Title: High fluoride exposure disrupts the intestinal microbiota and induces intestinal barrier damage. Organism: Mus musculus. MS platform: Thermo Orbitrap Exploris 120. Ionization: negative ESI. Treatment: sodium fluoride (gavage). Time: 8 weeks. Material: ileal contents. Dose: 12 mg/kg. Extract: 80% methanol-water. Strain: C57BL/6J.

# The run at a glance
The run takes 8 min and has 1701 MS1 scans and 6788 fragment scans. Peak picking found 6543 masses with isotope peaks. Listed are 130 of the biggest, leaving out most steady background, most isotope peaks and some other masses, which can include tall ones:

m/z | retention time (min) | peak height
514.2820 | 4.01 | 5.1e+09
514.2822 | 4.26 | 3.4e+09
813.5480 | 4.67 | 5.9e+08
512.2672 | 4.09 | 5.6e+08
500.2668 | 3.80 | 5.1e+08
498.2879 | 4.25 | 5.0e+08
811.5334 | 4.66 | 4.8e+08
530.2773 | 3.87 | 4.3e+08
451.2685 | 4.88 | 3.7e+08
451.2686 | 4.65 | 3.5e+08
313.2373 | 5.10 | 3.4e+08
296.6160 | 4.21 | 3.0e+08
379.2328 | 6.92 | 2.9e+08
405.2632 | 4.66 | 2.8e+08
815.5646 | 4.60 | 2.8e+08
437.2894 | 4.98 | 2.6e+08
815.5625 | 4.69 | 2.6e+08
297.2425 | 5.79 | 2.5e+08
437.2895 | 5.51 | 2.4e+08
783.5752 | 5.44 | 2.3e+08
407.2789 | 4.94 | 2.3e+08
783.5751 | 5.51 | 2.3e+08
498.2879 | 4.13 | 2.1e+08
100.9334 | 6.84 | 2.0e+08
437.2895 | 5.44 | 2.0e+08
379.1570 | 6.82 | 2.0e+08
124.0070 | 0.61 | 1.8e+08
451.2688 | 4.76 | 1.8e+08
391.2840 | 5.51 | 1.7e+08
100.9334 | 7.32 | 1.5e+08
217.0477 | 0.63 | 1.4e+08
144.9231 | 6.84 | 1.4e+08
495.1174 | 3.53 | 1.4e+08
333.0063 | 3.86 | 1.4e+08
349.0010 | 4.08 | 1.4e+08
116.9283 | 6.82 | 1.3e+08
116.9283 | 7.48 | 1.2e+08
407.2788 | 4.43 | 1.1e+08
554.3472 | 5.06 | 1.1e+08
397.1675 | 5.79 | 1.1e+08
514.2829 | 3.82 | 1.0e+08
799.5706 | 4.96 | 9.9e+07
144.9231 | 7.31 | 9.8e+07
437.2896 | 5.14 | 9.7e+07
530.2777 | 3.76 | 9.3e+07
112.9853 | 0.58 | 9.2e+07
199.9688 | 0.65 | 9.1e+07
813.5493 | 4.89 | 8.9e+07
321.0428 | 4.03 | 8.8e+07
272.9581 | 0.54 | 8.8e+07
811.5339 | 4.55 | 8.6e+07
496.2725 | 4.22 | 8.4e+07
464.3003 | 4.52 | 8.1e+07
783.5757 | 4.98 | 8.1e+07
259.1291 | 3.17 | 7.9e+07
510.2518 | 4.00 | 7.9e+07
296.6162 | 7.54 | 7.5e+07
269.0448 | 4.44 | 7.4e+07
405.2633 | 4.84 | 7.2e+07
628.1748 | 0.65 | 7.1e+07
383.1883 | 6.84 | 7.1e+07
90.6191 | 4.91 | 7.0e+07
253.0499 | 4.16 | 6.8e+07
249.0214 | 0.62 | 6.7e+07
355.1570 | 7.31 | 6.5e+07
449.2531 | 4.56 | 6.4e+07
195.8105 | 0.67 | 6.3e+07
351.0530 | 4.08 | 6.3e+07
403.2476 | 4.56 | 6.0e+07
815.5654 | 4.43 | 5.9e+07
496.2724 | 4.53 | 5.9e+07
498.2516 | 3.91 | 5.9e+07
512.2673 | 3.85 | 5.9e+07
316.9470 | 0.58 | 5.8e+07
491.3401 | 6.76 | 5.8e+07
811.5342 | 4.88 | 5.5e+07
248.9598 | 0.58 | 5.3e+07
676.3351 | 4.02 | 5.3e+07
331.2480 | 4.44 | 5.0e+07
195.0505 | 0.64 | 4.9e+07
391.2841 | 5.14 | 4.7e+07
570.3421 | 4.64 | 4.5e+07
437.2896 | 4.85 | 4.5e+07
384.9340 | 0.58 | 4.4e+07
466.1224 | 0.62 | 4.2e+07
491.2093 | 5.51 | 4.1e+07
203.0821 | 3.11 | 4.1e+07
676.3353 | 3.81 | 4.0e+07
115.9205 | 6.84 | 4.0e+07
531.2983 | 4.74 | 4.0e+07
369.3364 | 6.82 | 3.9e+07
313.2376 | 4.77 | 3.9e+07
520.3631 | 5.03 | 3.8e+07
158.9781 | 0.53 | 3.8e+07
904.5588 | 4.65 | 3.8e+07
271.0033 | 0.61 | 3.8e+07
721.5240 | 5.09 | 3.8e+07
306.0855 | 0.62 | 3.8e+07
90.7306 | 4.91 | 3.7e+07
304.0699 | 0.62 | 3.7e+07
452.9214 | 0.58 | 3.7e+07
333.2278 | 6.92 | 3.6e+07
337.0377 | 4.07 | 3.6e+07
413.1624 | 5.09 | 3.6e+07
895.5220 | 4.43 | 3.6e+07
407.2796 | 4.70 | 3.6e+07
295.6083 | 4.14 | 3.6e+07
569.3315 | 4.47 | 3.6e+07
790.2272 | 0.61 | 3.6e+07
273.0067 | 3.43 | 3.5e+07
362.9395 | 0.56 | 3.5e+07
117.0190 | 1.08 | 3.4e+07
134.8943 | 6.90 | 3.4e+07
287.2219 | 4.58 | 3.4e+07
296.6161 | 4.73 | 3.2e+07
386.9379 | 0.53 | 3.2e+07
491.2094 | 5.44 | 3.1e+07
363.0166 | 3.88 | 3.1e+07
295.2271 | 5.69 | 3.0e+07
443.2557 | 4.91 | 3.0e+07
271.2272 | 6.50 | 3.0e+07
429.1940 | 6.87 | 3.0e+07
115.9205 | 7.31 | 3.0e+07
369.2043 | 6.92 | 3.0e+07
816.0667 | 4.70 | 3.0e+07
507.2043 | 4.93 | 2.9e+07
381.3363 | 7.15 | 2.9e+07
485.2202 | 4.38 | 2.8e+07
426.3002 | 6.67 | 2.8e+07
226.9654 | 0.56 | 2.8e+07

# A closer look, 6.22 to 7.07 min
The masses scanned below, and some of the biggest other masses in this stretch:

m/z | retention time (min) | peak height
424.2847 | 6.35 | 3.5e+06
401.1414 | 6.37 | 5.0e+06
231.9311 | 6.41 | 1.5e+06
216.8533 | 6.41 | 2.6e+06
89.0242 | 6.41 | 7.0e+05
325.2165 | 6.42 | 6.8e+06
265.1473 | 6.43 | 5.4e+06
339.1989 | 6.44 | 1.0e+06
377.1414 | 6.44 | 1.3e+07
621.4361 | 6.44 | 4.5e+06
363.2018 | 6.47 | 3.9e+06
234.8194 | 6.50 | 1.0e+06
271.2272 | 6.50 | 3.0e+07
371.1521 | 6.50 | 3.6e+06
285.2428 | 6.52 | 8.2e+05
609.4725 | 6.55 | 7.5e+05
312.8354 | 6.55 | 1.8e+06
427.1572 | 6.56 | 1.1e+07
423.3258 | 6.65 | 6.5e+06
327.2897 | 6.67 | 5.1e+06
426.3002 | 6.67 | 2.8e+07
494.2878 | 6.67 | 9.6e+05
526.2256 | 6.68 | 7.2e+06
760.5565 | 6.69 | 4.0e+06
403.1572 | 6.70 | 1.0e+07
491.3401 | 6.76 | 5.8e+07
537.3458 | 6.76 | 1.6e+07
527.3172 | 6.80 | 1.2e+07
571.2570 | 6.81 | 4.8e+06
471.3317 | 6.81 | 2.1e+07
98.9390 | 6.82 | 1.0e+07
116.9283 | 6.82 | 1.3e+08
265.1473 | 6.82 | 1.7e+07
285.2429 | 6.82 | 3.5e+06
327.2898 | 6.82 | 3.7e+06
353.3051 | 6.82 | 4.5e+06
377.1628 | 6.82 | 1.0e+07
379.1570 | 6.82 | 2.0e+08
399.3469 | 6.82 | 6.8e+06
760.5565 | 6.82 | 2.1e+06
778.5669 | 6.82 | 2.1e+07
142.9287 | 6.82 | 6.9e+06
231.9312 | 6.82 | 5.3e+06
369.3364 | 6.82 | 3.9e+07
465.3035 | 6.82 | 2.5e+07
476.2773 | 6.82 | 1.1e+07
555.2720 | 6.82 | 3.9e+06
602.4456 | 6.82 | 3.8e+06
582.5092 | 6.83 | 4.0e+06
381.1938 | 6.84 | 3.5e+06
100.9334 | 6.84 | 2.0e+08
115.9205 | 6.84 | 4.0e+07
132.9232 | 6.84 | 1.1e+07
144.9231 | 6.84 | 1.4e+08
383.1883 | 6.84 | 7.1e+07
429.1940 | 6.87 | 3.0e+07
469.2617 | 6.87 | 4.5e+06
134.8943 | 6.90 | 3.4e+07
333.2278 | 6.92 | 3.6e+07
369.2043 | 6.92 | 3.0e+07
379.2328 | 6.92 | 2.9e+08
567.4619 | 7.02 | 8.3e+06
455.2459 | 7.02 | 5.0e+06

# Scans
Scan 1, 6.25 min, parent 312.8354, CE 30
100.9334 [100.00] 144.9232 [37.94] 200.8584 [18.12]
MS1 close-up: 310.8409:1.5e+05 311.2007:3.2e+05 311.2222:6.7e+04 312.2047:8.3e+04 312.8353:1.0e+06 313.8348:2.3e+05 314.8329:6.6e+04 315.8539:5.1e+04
Reads as inorganic or metal-containing ion.

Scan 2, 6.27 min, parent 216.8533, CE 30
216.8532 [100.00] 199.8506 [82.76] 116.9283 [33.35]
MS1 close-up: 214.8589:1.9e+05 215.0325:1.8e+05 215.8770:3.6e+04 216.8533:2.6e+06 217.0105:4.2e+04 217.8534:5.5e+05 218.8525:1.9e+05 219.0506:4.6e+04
Reads as inorganic or metal-containing ion.

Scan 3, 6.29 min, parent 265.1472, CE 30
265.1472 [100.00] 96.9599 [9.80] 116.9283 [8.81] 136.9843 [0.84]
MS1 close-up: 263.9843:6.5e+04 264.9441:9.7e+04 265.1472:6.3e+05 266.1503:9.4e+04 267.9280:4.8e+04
Best ion formula, uncertain: C12H25O4S-.
Assigned peaks:
- 96.9599 HO4S- (C12H24 lost)
- 265.1472 C12H25O4S- precursor

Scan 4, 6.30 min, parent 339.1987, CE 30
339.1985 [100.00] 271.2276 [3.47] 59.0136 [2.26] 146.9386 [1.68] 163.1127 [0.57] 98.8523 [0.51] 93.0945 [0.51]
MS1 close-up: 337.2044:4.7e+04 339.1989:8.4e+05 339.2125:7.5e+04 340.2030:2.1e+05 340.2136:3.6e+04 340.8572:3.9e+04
No annotation.

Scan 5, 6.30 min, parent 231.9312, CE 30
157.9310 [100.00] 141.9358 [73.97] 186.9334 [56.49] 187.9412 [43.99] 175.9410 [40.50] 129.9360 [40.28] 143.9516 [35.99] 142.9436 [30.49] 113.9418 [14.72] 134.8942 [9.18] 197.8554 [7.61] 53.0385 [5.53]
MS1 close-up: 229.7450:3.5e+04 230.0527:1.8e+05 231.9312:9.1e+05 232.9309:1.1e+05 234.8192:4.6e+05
Reads as inorganic or metal-containing ion.

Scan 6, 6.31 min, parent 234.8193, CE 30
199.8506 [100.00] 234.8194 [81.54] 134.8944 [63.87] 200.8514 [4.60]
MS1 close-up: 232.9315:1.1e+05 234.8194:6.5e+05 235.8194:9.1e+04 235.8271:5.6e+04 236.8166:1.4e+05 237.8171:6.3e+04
Reads as inorganic or metal-containing ion.

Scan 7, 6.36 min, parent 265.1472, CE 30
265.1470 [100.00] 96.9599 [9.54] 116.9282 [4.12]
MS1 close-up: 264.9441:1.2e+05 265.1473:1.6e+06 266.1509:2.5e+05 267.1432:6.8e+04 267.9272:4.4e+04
[M-H]- of C12H26O4S: Dodecyl sulfate, CCCCCCCCCCCCOS(=O)(=O)O, or an isomer much like it.
Assigned peaks:
- 96.9599 HO4S- (C12H24 lost)
- 265.1470 C12H25O4S- precursor

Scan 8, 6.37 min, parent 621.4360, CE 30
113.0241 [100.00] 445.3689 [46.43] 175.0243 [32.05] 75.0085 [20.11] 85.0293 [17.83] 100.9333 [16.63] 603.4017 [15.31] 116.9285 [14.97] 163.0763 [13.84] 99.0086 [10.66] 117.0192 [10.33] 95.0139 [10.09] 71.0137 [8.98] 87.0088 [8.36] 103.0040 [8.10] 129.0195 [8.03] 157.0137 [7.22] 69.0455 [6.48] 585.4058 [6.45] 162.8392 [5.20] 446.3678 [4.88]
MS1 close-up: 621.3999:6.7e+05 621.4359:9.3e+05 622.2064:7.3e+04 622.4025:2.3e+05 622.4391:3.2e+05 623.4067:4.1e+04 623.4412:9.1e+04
Best ion formula, uncertain: C36H61O8-.
Assigned peaks:
- 71.0137 C3H3O2-
- 75.0085 C2H3O3-
- 85.0293 C4H5O2-
- 87.0088 C3H3O3-
- 95.0139 C5H3O2-
- 99.0086 C4H3O3-
- 103.0040 C3H3O4-
- 113.0241 C5H5O3-
- 117.0192 C4H5O4-
- 129.0195 C5H5O4-
- 157.0137 C6H5O5-
- 163.0763 C10H11O2-
- 175.0243 C6H7O6-
- 445.3689 C29H49O3- (C7H12O5 lost)

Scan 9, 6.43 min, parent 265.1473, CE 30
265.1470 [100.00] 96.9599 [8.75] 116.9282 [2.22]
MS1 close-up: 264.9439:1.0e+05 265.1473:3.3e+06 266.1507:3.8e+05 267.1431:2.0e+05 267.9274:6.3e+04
[M-H]- of C12H26O4S: Dodecyl sulfate, CCCCCCCCCCCCOS(=O)(=O)O, or an isomer much like it. Class: Organic sulfuric acids and derivatives.
Assigned peaks:
- 96.9599 HO4S- (C12H24 lost)
- 265.1470 C12H25O4S- precursor

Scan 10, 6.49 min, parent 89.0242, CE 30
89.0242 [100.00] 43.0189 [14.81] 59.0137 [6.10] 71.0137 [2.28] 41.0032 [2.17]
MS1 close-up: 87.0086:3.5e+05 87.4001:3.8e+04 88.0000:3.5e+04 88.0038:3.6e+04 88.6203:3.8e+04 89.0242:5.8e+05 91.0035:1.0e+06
Composition C3H5O3-; not identified further. Possibly formed in the source.
Assigned peaks:
- 41.0032 C2HO- (CH4O2 lost)
- 43.0189 C2H3O- (CH2O2 lost)
- 59.0137 C2H3O2- (CH2O lost)
- 71.0137 C3H3O2- (H2O lost)
- 89.0242 C3H5O3- precursor

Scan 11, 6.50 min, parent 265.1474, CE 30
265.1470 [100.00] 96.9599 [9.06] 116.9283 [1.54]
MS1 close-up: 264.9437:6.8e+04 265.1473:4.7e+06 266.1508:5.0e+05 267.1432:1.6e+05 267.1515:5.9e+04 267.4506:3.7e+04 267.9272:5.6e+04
[M-H]- of C12H26O4S: Dodecyl sulfate, CCCCCCCCCCCCOS(=O)(=O)O, or an isomer much like it. Class: Organic sulfuric acids and derivatives.
Assigned peaks:
- 96.9599 HO4S- (C12H24 lost)
- 265.1470 C12H25O4S- precursor

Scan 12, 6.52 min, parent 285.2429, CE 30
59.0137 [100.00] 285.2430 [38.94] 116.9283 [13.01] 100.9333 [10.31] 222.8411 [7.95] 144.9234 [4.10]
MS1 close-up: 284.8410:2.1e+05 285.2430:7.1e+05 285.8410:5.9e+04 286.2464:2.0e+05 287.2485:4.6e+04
Composition C17H33O3-; not identified further. Class: Fatty Acyls.
Assigned peaks:
- 59.0137 C2H3O2-
- 285.2430 C17H33O3- precursor

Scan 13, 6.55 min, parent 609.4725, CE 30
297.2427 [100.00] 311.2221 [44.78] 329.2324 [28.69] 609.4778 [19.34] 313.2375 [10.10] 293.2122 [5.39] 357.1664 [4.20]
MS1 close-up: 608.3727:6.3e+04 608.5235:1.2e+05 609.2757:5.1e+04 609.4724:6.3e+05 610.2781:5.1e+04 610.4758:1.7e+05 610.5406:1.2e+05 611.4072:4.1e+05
Composition C36H65O7-; not identified further.
Assigned peaks:
- 293.2122 C18H29O3-
- 297.2427 C18H33O3-
- 311.2221 C18H31O4-
- 313.2375 C18H33O4-
- 329.2324 C18H33O5-
- 609.4778 C36H65O7- precursor

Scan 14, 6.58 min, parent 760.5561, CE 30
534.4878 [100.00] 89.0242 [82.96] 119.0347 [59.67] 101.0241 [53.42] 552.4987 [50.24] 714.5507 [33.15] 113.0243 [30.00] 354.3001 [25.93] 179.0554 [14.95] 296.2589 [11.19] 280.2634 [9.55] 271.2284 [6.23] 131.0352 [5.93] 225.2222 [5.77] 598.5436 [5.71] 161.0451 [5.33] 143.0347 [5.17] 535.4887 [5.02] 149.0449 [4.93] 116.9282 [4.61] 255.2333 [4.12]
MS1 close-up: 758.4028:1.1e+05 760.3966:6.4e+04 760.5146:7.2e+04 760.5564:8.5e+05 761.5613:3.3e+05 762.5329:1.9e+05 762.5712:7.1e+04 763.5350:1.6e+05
Composition C41H78NO11-; not identified further. Class: Sphingolipids.
Assigned peaks:
- 89.0242 C3H5O3-
- 101.0241 C4H5O3-
- 113.0243 C5H5O3-
- 119.0347 C4H7O4-
- 131.0352 C5H7O4-
- 143.0347 C6H7O4-
- 149.0449 C5H9O5-
- 161.0451 C6H9O5-
- 179.0554 C6H11O6-
- 225.2222 C15H29O-
- 255.2333 C16H31O2-
- 280.2634 C18H34NO-
- 296.2589 C18H34NO2-
- 354.3001 C21H40NO3-
- 534.4878 C34H64NO3-
- 552.4987 C34H66NO4-
- 714.5507 C40H76NO9- (CH2O2 lost)

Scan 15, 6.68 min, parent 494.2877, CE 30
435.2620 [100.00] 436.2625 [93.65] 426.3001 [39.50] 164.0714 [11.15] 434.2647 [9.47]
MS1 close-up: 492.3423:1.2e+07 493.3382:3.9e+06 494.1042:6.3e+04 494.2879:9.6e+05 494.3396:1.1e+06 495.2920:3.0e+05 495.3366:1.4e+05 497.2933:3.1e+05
Best ion formula, uncertain: C23H45NO8P-. This ion alone may not settle the call. The spectrum may be mixed.

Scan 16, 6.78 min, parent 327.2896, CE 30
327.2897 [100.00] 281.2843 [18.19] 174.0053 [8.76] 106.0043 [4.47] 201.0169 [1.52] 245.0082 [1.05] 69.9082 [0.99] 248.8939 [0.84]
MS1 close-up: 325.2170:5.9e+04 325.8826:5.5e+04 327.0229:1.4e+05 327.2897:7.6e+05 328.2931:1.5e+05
Composition C20H39O3-; not identified further.
Assigned peaks:
- 281.2843 C19H37O- (CH2O2 lost)
- 327.2897 C20H39O3- precursor

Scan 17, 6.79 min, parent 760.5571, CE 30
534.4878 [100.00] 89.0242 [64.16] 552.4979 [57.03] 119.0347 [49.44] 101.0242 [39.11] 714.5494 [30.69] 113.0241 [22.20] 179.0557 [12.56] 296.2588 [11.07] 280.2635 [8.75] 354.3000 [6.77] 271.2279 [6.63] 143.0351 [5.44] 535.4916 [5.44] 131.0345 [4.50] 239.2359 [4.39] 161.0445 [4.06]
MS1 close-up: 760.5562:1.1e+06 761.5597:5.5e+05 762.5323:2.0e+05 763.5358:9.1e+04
Composition C41H78NO11-; not identified further. Class: Sphingolipids.
Assigned peaks:
- 89.0242 C3H5O3-
- 101.0242 C4H5O3-
- 113.0241 C5H5O3-
- 119.0347 C4H7O4-
- 131.0345 C5H7O4-
- 143.0351 C6H7O4-
- 161.0445 C6H9O5-
- 179.0557 C6H11O6-
- 271.2279 C16H31O3-
- 280.2635 C18H34NO-
- 296.2588 C18H34NO2-
- 354.3000 C21H40NO3-
- 534.4878 C34H64NO3-
- 552.4979 C34H66NO4-
- 714.5494 C40H76NO9- (CH2O2 lost)

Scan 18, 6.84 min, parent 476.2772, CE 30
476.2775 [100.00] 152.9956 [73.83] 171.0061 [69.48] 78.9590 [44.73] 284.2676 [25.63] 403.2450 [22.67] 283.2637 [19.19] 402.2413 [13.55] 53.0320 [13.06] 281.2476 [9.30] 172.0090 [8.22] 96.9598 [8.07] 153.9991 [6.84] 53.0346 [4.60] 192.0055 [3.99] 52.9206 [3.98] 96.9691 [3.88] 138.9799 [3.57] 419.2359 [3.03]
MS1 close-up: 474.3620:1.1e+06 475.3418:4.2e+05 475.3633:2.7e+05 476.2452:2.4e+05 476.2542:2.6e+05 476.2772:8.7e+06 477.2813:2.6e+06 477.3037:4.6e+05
Composition C23H43NO7P-; not identified further. Class: Glycerophospholipids.
Assigned peaks:
- 78.9590 O3P-
- 96.9691 H2O4P-
- 138.9799 C2H4O5P-
- 152.9956 C3H6O5P-
- 171.0061 C3H8O6P-
- 192.0055 C5H7NO5P-
- 281.2476 C18H33O2- (C5H10NO5P lost)
- 283.2637 C18H35O2- (C5H8NO5P lost)
- 402.2413 C20H37NO5P- (C3H6O2 lost)
- 476.2775 C23H43NO7P- precursor

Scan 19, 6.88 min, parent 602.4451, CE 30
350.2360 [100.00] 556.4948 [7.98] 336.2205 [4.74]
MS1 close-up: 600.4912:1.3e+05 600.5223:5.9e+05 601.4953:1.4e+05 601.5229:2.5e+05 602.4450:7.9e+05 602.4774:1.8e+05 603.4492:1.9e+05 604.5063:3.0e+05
C33H64NO6S-; most likely C33H65NO6S as [M-H]-. No structure assigned. Class: Fatty Acyls.
Assigned peaks:
- 336.2205 C16H34NO4S-
- 350.2360 C17H36NO4S-

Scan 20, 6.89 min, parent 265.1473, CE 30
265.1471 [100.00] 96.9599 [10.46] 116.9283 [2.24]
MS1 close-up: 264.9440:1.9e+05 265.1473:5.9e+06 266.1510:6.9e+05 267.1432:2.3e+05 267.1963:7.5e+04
[M-H]- of C12H26O4S: Dodecyl sulfate, CCCCCCCCCCCCOS(=O)(=O)O, or an isomer much like it.
Assigned peaks:
- 96.9599 HO4S- (C12H24 lost)
- 265.1471 C12H25O4S- precursor

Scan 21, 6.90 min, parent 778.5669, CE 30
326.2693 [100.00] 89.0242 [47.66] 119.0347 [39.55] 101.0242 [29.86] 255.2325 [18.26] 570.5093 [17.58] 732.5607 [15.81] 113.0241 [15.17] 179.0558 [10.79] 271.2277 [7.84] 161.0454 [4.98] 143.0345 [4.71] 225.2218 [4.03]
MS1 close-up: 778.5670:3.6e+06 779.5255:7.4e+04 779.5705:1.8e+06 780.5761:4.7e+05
Composition C41H80NO12-; not identified further.
Assigned peaks:
- 89.0242 C3H5O3-
- 101.0242 C4H5O3-
- 113.0241 C5H5O3-
- 119.0347 C4H7O4-
- 143.0345 C6H7O4-
- 161.0454 C6H9O5-
- 179.0558 C6H11O6-
- 225.2218 C15H29O-
- 255.2325 C16H31O2-
- 271.2277 C16H31O3-
- 326.2693 C19H36NO3-
- 570.5093 C34H68NO5-
- 732.5607 C40H78NO10- (CH2O2 lost)

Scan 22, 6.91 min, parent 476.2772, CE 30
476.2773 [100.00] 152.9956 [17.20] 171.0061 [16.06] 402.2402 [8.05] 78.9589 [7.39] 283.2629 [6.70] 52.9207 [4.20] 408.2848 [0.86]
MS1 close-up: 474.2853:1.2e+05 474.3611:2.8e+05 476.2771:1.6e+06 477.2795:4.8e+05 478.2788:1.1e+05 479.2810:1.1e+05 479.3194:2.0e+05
Composition C23H43NO7P-; not identified further. Class: Glycerophospholipids.
Assigned peaks:
- 78.9589 O3P-
- 152.9956 C3H6O5P-
- 171.0061 C3H8O6P-
- 283.2629 C18H35O2- (C5H8NO5P lost)
- 402.2402 C20H37NO5P- (C3H6O2 lost)
- 476.2773 C23H43NO7P- precursor

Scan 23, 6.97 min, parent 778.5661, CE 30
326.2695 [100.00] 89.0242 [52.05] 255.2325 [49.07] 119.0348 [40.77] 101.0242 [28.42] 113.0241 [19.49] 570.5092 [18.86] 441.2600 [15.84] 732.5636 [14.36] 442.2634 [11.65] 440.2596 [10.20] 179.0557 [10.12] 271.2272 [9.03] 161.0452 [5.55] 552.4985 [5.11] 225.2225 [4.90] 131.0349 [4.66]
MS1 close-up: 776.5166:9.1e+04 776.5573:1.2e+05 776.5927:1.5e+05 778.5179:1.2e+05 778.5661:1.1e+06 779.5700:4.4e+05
Composition C41H80NO12-; not identified further.
Assigned peaks:
- 89.0242 C3H5O3-
- 101.0242 C4H5O3-
- 113.0241 C5H5O3-
- 119.0348 C4H7O4-
- 131.0349 C5H7O4-
- 161.0452 C6H9O5-
- 179.0557 C6H11O6-
- 225.2225 C15H29O-
- 255.2325 C16H31O2-
- 271.2272 C16H31O3-
- 326.2695 C19H36NO3-
- 552.4985 C34H66NO4-
- 570.5092 C34H68NO5-

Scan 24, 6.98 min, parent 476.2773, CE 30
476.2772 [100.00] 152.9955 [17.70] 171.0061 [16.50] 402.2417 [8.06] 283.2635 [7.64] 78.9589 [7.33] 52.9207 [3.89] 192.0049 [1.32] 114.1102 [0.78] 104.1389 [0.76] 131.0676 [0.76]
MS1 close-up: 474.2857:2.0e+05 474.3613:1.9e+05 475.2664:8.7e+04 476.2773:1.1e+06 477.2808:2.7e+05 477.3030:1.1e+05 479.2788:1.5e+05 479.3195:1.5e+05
Composition C23H43NO7P-; not identified further. Class: Glycerophospholipids.
Assigned peaks:
- 78.9589 O3P-
- 152.9955 C3H6O5P-
- 171.0061 C3H8O6P-
- 283.2635 C18H35O2- (C5H8NO5P lost)
- 402.2417 C20H37NO5P- (C3H6O2 lost)
- 476.2772 C23H43NO7P- precursor

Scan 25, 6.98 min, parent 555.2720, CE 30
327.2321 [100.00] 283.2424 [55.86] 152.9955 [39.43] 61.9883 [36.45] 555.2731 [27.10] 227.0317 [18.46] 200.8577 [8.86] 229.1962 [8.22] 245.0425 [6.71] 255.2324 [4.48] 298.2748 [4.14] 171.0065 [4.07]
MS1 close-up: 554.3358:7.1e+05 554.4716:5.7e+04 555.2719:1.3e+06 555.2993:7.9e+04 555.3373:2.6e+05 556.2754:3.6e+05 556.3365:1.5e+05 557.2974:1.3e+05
Level 3: LPG 22:6 | C28H45O9P | [M-H]-.
Assigned peaks:
- 152.9955 C3H6O5P-
- 171.0065 C3H8O6P-
- 227.0317 C6H12O7P-
- 229.1962 C17H25-
- 245.0425 C6H14O8P-
- 255.2324 C16H31O2-
- 283.2424 C21H31-
- 327.2321 C22H31O2-
- 555.2731 C28H44O9P- precursor

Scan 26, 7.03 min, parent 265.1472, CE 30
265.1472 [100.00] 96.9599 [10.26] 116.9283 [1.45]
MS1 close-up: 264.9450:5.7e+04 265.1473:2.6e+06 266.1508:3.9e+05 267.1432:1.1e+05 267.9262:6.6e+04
[M-H]- of C12H26O4S: Dodecyl sulfate, CCCCCCCCCCCCOS(=O)(=O)O, or an isomer much like it. Class: Organic sulfuric acids and derivatives.
Assigned peaks:
- 96.9599 HO4S- (C12H24 lost)
- 265.1472 C12H25O4S- precursor

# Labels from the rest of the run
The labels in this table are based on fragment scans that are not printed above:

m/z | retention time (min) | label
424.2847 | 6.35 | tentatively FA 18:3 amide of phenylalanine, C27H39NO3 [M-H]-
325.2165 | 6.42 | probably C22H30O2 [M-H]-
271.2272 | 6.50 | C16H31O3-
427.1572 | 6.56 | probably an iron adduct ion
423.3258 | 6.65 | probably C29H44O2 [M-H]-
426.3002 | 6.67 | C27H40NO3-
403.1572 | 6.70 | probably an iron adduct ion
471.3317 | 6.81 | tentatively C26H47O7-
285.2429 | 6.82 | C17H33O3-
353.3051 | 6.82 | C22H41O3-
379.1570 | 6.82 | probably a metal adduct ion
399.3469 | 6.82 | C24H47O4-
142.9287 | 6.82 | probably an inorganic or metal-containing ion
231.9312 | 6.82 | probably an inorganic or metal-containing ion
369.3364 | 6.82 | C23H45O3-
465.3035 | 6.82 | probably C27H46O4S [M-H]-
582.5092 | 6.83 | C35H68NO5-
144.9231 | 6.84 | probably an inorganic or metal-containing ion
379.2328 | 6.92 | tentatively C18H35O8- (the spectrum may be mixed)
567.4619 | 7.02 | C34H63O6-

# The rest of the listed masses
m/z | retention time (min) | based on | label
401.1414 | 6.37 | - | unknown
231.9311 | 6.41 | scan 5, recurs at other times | probably an inorganic or metal-containing ion (perhaps background, or a peak's tail)
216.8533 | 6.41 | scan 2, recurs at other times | probably an inorganic or metal-containing ion (perhaps background, or a peak's tail)
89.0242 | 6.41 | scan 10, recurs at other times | C3H5O3- (perhaps background, or a peak's tail)
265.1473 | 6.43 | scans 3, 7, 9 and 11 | Dodecyl sulfate or an isomer, C12H26O4S [M-H]-, usually a lab contaminant
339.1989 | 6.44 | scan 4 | unknown
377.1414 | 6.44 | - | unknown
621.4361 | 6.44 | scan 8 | tentatively C36H61O8-
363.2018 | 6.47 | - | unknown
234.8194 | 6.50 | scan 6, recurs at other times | probably an inorganic or metal-containing ion (perhaps background, or a peak's tail)
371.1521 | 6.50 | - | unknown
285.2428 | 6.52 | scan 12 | C17H33O3-
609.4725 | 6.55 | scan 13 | C36H65O7-
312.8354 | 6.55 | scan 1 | probably an inorganic or metal-containing ion
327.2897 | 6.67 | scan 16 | C20H39O3-
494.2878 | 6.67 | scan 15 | tentatively C23H45NO8P- (the spectrum may be mixed)
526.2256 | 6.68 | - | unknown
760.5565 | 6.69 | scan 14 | C41H78NO11-
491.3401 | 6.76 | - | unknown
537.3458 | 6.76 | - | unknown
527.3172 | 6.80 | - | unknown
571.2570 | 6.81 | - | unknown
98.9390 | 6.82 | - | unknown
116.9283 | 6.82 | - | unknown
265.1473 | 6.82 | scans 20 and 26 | Dodecyl sulfate or an isomer, C12H26O4S [M-H]-, usually a lab contaminant
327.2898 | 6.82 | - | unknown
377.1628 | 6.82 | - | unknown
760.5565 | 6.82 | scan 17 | C41H78NO11-
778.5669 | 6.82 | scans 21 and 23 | C41H80NO12-
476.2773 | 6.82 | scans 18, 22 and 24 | C23H43NO7P-
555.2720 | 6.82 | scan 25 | LPG 22:6, C28H45O9P [M-H]-
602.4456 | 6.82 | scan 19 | probably C33H65NO6S [M-H]-
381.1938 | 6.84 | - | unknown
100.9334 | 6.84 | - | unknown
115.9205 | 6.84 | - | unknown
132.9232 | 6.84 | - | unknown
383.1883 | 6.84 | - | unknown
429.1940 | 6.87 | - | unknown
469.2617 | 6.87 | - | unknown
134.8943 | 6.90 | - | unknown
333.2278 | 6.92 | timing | probably [M-H]- of the molecule that gives 379.2328 (tentatively C17H34O6)
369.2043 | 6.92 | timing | probably [M+Cl]- of the molecule that gives 379.2328 (tentatively C17H34O6)
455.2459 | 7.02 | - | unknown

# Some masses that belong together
- At 6.92 min, 3 masses probably come from one molecule, C17H34O6: 379.2328 [M+HCOO]-, 333.2278 [M-H]- and 369.2043 [M+Cl]-.